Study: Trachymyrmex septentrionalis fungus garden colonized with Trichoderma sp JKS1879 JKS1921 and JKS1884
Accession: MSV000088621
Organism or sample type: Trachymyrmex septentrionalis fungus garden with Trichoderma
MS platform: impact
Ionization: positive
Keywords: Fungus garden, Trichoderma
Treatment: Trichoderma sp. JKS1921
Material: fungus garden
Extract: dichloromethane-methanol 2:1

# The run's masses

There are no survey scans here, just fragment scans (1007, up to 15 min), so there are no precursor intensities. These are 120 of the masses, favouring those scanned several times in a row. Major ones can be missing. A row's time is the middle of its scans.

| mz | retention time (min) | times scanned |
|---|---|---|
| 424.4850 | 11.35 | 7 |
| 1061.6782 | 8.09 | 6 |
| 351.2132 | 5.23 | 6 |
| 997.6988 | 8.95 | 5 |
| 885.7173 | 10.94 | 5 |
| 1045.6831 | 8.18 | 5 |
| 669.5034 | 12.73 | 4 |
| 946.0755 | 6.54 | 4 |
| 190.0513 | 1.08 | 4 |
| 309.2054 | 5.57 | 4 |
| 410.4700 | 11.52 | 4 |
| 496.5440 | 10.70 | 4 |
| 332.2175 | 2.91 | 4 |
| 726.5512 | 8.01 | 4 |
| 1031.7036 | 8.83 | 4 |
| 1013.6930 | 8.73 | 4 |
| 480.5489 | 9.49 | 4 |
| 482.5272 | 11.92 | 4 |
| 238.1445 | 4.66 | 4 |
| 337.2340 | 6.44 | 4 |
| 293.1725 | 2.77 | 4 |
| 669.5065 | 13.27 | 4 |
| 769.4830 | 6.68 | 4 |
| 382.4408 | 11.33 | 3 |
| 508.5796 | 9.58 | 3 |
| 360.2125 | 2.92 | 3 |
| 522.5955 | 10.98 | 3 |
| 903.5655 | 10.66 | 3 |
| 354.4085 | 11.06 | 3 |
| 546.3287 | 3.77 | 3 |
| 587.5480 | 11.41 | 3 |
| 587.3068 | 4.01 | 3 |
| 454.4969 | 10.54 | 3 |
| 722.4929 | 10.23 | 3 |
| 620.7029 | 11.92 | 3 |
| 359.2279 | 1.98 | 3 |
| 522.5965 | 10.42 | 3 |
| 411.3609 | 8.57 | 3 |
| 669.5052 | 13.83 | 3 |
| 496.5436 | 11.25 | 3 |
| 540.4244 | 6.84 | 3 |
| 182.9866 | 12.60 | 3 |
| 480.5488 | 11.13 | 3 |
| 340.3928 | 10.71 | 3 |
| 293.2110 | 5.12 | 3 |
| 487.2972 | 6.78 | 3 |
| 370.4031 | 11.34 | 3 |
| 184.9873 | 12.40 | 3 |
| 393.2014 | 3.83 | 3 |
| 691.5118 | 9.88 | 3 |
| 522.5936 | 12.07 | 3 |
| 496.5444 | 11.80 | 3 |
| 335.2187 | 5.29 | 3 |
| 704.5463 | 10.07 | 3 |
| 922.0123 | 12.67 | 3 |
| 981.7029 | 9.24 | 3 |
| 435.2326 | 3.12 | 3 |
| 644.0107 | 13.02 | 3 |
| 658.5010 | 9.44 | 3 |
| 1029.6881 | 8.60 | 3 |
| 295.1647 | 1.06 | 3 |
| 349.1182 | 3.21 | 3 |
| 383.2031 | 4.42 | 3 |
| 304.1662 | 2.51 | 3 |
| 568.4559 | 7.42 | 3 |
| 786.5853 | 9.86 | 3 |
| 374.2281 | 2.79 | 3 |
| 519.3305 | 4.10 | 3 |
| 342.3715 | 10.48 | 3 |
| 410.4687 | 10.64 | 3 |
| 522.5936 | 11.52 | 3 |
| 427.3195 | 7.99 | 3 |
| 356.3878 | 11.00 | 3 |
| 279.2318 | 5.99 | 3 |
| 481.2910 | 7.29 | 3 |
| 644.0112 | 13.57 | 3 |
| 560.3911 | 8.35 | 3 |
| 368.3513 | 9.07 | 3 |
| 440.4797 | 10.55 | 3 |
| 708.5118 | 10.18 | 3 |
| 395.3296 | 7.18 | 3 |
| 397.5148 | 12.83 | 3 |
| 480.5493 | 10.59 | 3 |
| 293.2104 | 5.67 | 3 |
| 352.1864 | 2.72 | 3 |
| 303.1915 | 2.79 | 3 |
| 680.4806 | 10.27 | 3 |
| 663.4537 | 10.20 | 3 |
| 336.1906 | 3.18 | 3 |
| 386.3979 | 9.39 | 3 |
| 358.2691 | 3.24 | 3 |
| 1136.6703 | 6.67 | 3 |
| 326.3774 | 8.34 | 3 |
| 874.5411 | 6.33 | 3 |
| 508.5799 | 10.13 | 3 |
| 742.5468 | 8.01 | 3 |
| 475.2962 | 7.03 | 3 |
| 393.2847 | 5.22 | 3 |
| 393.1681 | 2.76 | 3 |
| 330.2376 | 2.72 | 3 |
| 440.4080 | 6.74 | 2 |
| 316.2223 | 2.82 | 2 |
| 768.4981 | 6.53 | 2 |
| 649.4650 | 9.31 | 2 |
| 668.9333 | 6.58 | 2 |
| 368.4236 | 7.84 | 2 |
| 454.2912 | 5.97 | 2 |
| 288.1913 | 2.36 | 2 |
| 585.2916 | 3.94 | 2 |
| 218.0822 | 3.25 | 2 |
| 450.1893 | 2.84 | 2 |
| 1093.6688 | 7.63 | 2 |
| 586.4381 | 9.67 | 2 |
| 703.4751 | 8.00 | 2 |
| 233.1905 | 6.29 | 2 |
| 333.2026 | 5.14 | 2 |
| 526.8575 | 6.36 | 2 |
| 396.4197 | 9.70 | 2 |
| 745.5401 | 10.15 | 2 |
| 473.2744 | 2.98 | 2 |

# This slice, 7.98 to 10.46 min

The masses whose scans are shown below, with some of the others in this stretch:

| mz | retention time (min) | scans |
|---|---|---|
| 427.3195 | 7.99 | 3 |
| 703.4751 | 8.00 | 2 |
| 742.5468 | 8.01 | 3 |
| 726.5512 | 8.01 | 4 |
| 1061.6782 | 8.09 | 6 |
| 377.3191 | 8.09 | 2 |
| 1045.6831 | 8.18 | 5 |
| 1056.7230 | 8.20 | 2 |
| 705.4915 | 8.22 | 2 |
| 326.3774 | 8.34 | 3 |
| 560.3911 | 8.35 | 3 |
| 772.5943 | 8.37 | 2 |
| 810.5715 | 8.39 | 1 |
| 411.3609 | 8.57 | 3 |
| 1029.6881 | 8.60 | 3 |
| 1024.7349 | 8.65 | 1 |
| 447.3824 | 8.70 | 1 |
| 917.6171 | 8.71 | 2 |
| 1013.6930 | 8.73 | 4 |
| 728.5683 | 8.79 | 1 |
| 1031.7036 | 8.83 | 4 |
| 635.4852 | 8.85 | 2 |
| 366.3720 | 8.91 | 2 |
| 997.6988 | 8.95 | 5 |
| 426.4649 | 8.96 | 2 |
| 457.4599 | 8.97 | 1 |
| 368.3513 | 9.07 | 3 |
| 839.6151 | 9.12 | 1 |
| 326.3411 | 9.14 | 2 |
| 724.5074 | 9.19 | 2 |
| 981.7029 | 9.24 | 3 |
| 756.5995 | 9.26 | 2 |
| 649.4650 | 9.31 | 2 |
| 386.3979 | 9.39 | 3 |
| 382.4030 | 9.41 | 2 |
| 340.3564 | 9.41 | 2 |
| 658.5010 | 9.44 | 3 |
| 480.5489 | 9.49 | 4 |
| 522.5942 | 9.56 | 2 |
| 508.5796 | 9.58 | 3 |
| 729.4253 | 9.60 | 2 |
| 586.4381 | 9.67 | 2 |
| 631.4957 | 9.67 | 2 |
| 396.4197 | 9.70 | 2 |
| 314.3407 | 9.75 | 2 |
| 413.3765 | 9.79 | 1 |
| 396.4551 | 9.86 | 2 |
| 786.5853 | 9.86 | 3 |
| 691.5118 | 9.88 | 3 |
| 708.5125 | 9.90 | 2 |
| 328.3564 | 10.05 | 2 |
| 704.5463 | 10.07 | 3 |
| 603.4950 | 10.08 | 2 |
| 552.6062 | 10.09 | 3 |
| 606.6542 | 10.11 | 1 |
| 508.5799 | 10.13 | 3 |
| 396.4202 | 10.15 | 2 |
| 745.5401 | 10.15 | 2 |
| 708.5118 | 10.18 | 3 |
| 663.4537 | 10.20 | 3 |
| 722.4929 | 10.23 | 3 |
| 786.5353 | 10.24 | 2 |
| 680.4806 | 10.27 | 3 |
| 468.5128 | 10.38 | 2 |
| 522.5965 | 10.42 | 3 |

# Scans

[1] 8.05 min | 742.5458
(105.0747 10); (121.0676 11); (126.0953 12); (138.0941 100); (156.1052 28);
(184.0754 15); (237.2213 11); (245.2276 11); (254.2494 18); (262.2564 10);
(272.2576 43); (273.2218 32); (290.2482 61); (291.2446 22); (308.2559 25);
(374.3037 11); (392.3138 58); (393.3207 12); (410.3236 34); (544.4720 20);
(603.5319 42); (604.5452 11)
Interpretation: Tentative composition C41H76NO10+.

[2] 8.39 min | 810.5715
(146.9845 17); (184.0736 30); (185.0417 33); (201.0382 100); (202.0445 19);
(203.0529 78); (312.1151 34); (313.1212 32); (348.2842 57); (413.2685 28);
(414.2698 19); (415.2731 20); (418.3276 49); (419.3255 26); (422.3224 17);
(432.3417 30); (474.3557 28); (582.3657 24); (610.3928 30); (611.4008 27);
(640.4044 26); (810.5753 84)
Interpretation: Not annotated.

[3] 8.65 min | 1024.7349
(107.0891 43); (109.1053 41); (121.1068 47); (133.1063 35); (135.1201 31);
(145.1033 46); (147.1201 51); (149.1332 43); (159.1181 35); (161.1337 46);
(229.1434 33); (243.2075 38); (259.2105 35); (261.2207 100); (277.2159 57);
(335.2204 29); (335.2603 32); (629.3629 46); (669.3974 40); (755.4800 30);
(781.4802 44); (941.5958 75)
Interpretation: By mass alone: 161.1337 C12H17+, 159.1181 C12H15+, 149.1332 C11H17+.

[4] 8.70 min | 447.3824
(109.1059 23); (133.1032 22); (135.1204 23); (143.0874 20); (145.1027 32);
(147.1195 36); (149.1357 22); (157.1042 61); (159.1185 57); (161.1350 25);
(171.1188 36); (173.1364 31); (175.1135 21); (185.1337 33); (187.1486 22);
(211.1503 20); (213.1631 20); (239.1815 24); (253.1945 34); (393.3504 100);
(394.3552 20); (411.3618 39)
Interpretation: Tentative composition C29H51O3+. Another ion of the same compound would help confirm this.

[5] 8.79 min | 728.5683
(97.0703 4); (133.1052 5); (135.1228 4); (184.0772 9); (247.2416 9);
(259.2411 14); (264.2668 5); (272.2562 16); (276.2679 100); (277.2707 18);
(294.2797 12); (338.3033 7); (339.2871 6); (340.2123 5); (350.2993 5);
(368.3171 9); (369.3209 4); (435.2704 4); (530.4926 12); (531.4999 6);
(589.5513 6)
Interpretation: Lipid HexCer 35:2;O3 (C41H77NO9, [M+H]+); chains and positions are not fixed. Estimated probability 0.92.
Peak assignments:
- 184.0772 = C12H10NO+
- 247.2416 = C18H31+
- 276.2679 = C19H34N+
- 294.2797 = C19H36NO+
- 340.2123 = C18H30NO5+
- 368.3171 = C22H42NO3+
- 531.4999 = C32H67O5+ (C9H11NO4 lost)

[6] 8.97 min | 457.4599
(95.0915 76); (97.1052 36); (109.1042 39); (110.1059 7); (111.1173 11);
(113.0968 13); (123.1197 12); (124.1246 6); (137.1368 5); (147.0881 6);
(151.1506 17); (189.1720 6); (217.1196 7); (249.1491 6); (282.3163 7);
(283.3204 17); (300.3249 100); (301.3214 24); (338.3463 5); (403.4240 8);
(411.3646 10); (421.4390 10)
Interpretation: By mass alone: 111.1173 C8H15+.

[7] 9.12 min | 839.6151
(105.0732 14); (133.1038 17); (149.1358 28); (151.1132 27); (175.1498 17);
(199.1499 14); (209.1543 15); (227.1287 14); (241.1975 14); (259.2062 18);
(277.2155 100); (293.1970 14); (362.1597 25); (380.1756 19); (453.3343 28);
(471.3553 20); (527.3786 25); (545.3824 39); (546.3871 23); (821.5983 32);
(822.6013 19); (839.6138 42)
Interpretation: Unassigned.

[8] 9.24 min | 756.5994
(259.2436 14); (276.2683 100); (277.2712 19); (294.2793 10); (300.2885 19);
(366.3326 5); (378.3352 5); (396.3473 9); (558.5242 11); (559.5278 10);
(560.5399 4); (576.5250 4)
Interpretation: Likely formula C43H81NO9 ([M+H]+, ion C43H82NO9+). Estimated probability 0.98. Class: Sphingolipids.
Peak assignments:
- 259.2436 = C19H31+
- 276.2683 = C19H34N+
- 294.2793 = C19H36NO+
- 396.3473 = C24H46NO3+
- 559.5278 = C41H67+
- 560.5399 = C37H70NO2+ (C6H12O7 lost)
- 576.5250 = C33H70NO6+ (C10H12O3 lost)

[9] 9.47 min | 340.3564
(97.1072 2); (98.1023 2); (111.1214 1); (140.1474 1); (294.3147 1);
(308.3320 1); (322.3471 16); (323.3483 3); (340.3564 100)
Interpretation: Likely formula C22H45NO ([M+H]+, ion C22H46NO+). Estimated probability 0.91.
Peak assignments:
- 308.3320 = C21H42N+ (CH4O lost)
- 322.3471 = C22H44N+ (H2O lost)
- 340.3564 = C22H46NO+ precursor
Candidates for C22H45NO [M+H]+, with the chance of each:
- 2-[[(Z)-icos-11-enyl]amino]ethanol, CCCCCCCCC=CCCCCCCCCCCNCCO 0.28
- 3-(nonadec-1-enylamino)propan-1-ol, CCCCCCCCCCCCCCCCCC=CNCCCO 0.06
- CCCCCCCCCCCCCCCCC1CCC(O)C(C)N1 (in silico) 0.03
- none of these 0.63

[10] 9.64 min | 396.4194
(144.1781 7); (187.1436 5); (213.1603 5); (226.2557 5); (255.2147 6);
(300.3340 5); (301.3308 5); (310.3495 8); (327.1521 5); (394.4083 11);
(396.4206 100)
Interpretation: Tentative composition C26H54NO+.

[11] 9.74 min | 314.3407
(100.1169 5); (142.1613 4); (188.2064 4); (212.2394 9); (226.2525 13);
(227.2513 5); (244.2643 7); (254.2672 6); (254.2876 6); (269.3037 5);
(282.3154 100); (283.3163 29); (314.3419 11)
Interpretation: Formula candidates: C20H44NO+ 0.67. If right, neutral C20H43NO, [M+H]+. Assuming C20H44NO+: assigned ions: 282.3154 C19H40N+, 254.2876 C17H36N+, 244.2643 C15H34NO+, 226.2525 C15H32N+, 212.2394 C14H30N+. Precursor loses CH4O to 282.3154.

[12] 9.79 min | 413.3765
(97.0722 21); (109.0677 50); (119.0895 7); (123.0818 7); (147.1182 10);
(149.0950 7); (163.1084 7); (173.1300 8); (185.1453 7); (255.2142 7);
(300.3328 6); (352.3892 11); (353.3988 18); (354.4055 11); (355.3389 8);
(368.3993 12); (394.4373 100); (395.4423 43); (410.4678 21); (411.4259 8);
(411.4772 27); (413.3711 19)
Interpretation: Tentative composition C29H49O+. Much of the strong signal is not assigned to this ion.

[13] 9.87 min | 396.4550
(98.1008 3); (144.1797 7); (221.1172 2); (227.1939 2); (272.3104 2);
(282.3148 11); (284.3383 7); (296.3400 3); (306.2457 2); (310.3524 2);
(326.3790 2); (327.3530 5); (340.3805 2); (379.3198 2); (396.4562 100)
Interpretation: Tentative composition C27H58N+.

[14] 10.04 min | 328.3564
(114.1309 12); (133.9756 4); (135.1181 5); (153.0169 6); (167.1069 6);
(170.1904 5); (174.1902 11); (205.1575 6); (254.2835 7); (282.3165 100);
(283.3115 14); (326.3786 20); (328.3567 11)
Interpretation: Tentative composition C21H46NO+. This spectrum alone may not be enough to confirm it. Estimated probability 0.58.
Peak assignments:
- 170.1904 = C11H24N+ (C10H22O lost)
- 282.3165 = C19H40N+ (C2H6O lost)
- 328.3567 = C21H46NO+ precursor

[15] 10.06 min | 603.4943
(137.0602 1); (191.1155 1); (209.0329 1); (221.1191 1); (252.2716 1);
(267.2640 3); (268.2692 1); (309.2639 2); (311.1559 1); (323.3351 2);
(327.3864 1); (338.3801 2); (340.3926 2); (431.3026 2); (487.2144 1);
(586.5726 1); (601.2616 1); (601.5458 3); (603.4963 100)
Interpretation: Tentative composition C38H67O5+. This scan alone may not settle the call.

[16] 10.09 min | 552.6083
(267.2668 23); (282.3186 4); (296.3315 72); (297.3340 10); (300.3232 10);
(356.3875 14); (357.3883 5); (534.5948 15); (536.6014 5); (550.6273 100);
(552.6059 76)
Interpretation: Tentative composition C37H78NO+.

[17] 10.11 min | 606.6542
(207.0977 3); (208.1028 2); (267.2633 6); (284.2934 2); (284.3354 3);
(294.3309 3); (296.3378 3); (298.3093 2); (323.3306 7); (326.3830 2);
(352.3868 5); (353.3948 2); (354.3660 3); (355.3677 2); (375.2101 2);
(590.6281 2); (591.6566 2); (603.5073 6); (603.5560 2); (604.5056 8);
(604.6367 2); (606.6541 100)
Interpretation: Likely siloxane background ion. This scan alone may not settle the call. Estimated probability 0.93.

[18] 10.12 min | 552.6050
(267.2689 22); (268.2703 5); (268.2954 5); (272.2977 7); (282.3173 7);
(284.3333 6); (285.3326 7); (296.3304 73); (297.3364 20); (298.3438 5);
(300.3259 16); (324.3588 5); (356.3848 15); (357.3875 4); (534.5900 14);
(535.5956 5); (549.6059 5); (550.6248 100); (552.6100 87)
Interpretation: Tentative composition C37H78NO+.

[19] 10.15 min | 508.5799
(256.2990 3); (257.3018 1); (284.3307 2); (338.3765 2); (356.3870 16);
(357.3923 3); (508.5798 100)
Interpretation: Ion formula C35H74N+; adduct and structure open. This scan alone may not settle the call.

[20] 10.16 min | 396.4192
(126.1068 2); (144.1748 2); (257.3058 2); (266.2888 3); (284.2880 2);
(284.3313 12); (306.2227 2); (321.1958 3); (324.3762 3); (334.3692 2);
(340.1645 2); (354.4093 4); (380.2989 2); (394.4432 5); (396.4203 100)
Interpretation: Tentative composition C26H54NO+.

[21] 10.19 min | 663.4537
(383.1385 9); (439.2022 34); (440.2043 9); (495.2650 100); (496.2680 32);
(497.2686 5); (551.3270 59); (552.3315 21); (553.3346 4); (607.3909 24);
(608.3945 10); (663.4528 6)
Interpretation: Putatively Tris(2,4-di-tert-butylphenyl)phosphate (C42H63O4P, [M+H]+): CC(C)(C)c1ccc(OP(=O)(Oc2ccc(C(C)(C)C)cc2C(C)(C)C)Oc2ccc(C(C)(C)C)cc2C(C)(C)C)c(C(C)(C)C)c1.
Peak assignments:
- 439.2022 = C26H32O4P+
- 495.2650 = C30H40O4P+ (C12H24 lost)
- 607.3909 = C38H56O4P+ (C4H8 lost)
- 663.4528 = C42H64O4P+ precursor

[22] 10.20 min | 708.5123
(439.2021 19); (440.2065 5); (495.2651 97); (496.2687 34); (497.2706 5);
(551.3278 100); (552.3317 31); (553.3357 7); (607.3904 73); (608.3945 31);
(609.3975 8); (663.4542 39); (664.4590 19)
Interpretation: Formula candidates: C37H75NO9P+ 0.11.

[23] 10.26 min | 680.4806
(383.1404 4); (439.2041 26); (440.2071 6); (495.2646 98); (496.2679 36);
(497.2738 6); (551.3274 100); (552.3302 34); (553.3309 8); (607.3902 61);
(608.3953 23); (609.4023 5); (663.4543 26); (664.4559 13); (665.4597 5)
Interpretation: Appears at about the same time as scan 21, and together they fit one molecule, C42H63O4P, as [M+H]+ there and [M+NH4]+ here. The ion is then C42H67NO4P+.
Peak assignments:
- 383.1404 = C22H24O4P+
- 439.2041 = C26H32O4P+
- 551.3274 = C34H48O4P+ (C8H19N lost)
- 607.3902 = C38H56O4P+ (C4H11N lost)
- 663.4543 = C42H64O4P+ (NH3 lost)
- 664.4559 = C41H63NO4P+ (CH4 lost)

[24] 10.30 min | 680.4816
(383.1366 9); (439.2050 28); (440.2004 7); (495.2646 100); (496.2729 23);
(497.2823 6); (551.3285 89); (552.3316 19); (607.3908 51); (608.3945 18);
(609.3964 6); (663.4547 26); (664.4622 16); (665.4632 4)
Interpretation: Elutes with scan 21, and the two masses fit one molecule, C42H63O4P, as [M+H]+ there and [M+NH4]+ here. So this ion is probably C42H67NO4P+.
Peak assignments:
- 439.2050 = C26H32O4P+
- 440.2004 = C25H31NO4P+
- 496.2729 = C30H41O4P+•
- 497.2823 = C30H42O4P+ (C12H25N lost)
- 551.3285 = C34H48O4P+ (C8H19N lost)
- 607.3908 = C38H56O4P+ (C4H11N lost)
- 663.4547 = C42H64O4P+ (NH3 lost)
- 664.4622 = C42H65O4P+•

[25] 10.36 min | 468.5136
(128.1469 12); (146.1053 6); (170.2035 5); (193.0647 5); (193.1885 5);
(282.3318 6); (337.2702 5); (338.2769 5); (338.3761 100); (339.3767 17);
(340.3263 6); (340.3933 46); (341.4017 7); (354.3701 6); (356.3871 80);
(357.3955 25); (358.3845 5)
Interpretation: Tentative composition C31H66NO+.

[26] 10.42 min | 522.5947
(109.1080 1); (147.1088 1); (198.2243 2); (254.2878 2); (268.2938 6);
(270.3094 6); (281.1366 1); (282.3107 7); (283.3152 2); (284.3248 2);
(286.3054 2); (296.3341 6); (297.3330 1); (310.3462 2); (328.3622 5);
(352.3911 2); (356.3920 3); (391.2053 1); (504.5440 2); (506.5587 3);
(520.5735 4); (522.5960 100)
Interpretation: Tentative composition C36H76N+.

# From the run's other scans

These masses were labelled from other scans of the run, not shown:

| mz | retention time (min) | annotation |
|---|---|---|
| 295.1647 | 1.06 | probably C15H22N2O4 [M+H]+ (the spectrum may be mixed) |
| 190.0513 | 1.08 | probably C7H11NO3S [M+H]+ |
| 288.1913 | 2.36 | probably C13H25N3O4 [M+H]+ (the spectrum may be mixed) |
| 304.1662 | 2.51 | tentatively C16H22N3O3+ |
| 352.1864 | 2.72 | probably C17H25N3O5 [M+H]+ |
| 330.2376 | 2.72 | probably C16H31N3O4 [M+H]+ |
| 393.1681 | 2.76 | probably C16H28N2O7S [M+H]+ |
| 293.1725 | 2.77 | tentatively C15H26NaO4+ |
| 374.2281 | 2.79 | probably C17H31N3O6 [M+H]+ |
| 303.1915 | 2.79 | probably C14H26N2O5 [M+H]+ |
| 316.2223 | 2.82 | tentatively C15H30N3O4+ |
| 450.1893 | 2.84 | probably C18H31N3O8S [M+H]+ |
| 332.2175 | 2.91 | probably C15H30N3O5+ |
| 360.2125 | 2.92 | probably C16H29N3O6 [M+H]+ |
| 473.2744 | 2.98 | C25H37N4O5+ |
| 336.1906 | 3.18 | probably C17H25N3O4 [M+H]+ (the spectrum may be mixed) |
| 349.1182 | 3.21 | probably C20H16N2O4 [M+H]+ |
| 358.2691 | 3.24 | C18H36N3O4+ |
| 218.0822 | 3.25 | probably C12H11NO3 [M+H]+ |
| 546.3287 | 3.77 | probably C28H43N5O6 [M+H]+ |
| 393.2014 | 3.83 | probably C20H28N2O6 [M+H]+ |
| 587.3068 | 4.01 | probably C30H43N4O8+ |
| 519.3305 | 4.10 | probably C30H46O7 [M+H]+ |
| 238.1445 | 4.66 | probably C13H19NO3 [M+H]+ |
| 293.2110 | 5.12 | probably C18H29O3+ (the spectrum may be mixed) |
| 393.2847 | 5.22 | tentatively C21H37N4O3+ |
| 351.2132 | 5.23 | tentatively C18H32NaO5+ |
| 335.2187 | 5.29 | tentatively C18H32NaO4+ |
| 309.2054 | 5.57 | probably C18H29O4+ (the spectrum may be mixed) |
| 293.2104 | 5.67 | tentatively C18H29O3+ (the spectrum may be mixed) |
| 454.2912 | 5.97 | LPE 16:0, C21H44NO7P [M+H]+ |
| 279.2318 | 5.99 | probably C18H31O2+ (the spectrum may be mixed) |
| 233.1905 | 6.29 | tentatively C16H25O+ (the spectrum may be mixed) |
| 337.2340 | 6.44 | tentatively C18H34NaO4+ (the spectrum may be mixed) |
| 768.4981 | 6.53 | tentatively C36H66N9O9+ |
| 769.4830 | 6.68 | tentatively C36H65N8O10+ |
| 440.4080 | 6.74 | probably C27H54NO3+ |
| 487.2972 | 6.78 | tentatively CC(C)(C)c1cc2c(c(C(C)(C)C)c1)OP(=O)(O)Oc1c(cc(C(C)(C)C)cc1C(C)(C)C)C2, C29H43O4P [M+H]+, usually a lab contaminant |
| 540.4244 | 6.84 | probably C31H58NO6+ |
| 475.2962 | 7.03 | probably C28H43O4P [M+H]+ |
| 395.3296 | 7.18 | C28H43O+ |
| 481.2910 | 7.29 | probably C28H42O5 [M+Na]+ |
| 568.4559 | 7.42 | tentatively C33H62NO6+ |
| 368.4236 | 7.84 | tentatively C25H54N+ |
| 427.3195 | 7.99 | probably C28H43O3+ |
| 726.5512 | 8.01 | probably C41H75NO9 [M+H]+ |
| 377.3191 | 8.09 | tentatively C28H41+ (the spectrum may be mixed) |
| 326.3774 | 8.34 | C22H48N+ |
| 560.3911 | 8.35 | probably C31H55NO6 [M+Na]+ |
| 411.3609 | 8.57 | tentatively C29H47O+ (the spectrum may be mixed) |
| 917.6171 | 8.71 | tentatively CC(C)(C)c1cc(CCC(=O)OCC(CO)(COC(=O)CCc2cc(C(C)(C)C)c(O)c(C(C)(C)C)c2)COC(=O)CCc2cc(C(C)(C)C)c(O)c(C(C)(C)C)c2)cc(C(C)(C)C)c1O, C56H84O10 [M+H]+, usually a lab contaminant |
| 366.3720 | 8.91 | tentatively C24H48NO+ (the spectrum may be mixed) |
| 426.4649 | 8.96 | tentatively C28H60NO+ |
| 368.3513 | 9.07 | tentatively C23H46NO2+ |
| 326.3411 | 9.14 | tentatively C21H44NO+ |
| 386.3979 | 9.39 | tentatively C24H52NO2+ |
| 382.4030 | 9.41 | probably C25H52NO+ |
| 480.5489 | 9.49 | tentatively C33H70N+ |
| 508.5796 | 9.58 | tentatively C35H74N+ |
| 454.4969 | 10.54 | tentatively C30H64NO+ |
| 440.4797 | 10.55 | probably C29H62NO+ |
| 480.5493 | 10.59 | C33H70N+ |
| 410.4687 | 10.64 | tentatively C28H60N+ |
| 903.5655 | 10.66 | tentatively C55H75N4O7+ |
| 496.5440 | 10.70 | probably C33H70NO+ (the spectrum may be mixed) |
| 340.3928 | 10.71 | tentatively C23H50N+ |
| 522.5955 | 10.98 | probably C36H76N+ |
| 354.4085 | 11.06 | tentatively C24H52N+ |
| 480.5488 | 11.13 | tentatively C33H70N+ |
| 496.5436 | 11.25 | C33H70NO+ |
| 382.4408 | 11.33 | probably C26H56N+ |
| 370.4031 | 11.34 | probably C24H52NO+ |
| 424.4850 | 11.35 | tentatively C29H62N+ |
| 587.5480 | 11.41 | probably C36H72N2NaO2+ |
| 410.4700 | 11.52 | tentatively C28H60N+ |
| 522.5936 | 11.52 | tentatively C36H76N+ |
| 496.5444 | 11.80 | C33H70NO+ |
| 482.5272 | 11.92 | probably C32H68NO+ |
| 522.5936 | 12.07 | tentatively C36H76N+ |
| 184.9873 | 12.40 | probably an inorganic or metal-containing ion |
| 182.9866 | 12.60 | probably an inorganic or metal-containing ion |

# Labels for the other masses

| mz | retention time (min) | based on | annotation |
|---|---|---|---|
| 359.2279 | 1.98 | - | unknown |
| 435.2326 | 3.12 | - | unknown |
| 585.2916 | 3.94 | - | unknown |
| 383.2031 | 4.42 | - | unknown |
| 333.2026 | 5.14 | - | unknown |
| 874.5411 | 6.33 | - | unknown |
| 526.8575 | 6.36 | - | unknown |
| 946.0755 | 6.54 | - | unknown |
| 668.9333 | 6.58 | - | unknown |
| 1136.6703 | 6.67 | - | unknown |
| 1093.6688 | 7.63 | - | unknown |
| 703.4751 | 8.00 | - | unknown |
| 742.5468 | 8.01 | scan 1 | tentatively C41H76NO10+ |
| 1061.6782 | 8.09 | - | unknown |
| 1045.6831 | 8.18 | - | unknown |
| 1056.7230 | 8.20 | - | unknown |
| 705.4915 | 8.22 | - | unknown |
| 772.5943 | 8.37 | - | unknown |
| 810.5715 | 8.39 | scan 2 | unknown |
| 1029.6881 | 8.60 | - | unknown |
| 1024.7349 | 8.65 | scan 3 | unknown |
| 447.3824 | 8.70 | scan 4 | tentatively C29H51O3+ |
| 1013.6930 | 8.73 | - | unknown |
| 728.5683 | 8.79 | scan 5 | HexCer 35:2;O3, C41H77NO9 [M+H]+ |
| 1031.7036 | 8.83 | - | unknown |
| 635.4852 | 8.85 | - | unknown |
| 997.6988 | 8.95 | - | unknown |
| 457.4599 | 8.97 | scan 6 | unknown |
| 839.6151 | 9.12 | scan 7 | unknown |
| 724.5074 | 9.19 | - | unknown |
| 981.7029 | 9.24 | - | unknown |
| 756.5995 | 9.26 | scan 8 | probably C43H81NO9 [M+H]+ |
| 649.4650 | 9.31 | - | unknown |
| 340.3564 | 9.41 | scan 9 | probably C22H45NO [M+H]+ |
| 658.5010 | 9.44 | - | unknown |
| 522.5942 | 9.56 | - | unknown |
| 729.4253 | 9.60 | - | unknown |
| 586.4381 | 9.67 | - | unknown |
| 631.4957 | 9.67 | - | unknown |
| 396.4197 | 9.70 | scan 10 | tentatively C26H54NO+ |
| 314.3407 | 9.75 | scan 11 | unknown |
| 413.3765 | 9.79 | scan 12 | tentatively C29H49O+ (the spectrum may be mixed) |
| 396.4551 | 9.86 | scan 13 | tentatively C27H58N+ |
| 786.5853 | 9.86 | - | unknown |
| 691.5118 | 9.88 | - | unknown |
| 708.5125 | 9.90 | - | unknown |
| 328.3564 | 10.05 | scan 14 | tentatively C21H46NO+ |
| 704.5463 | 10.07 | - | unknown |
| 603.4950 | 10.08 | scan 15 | tentatively C38H67O5+ |
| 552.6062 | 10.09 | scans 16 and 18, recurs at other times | tentatively C37H78NO+ (perhaps background, or a peak's tail) |
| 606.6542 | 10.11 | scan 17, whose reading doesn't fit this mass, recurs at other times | unknown (perhaps background, or a peak's tail) |
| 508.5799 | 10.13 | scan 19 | probably C35H74N+ |
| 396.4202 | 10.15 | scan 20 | tentatively C26H54NO+ |
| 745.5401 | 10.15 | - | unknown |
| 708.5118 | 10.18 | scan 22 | unknown |
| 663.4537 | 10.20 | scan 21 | putatively Tris(2,4-di-tert-butylphenyl)phosphate, C42H63O4P [M+H]+, usually a lab contaminant |
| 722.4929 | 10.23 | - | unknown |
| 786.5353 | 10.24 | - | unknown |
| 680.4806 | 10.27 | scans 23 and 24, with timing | probably [M+NH4]+ of the molecule that gives 663.4537 (putatively Tris(2,4-di-tert-butylphenyl)phosphate), usually a lab contaminant |
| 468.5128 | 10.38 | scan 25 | tentatively C31H66NO+ |
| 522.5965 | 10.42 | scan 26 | tentatively C36H76N+ |
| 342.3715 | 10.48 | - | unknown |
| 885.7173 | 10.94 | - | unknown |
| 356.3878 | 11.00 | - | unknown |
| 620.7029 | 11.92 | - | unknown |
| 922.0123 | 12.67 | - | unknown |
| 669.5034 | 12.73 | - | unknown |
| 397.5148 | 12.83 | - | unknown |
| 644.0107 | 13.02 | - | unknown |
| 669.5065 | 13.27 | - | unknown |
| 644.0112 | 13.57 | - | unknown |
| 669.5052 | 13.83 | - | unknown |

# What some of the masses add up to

- At 10.20 min, 2 masses probably come from one molecule, putatively Tris(2,4-di-tert-butylphenyl)phosphate (C42H63O4P), usually a lab contaminant: 663.4537 [M+H]+ and 680.4806 [M+NH4]+.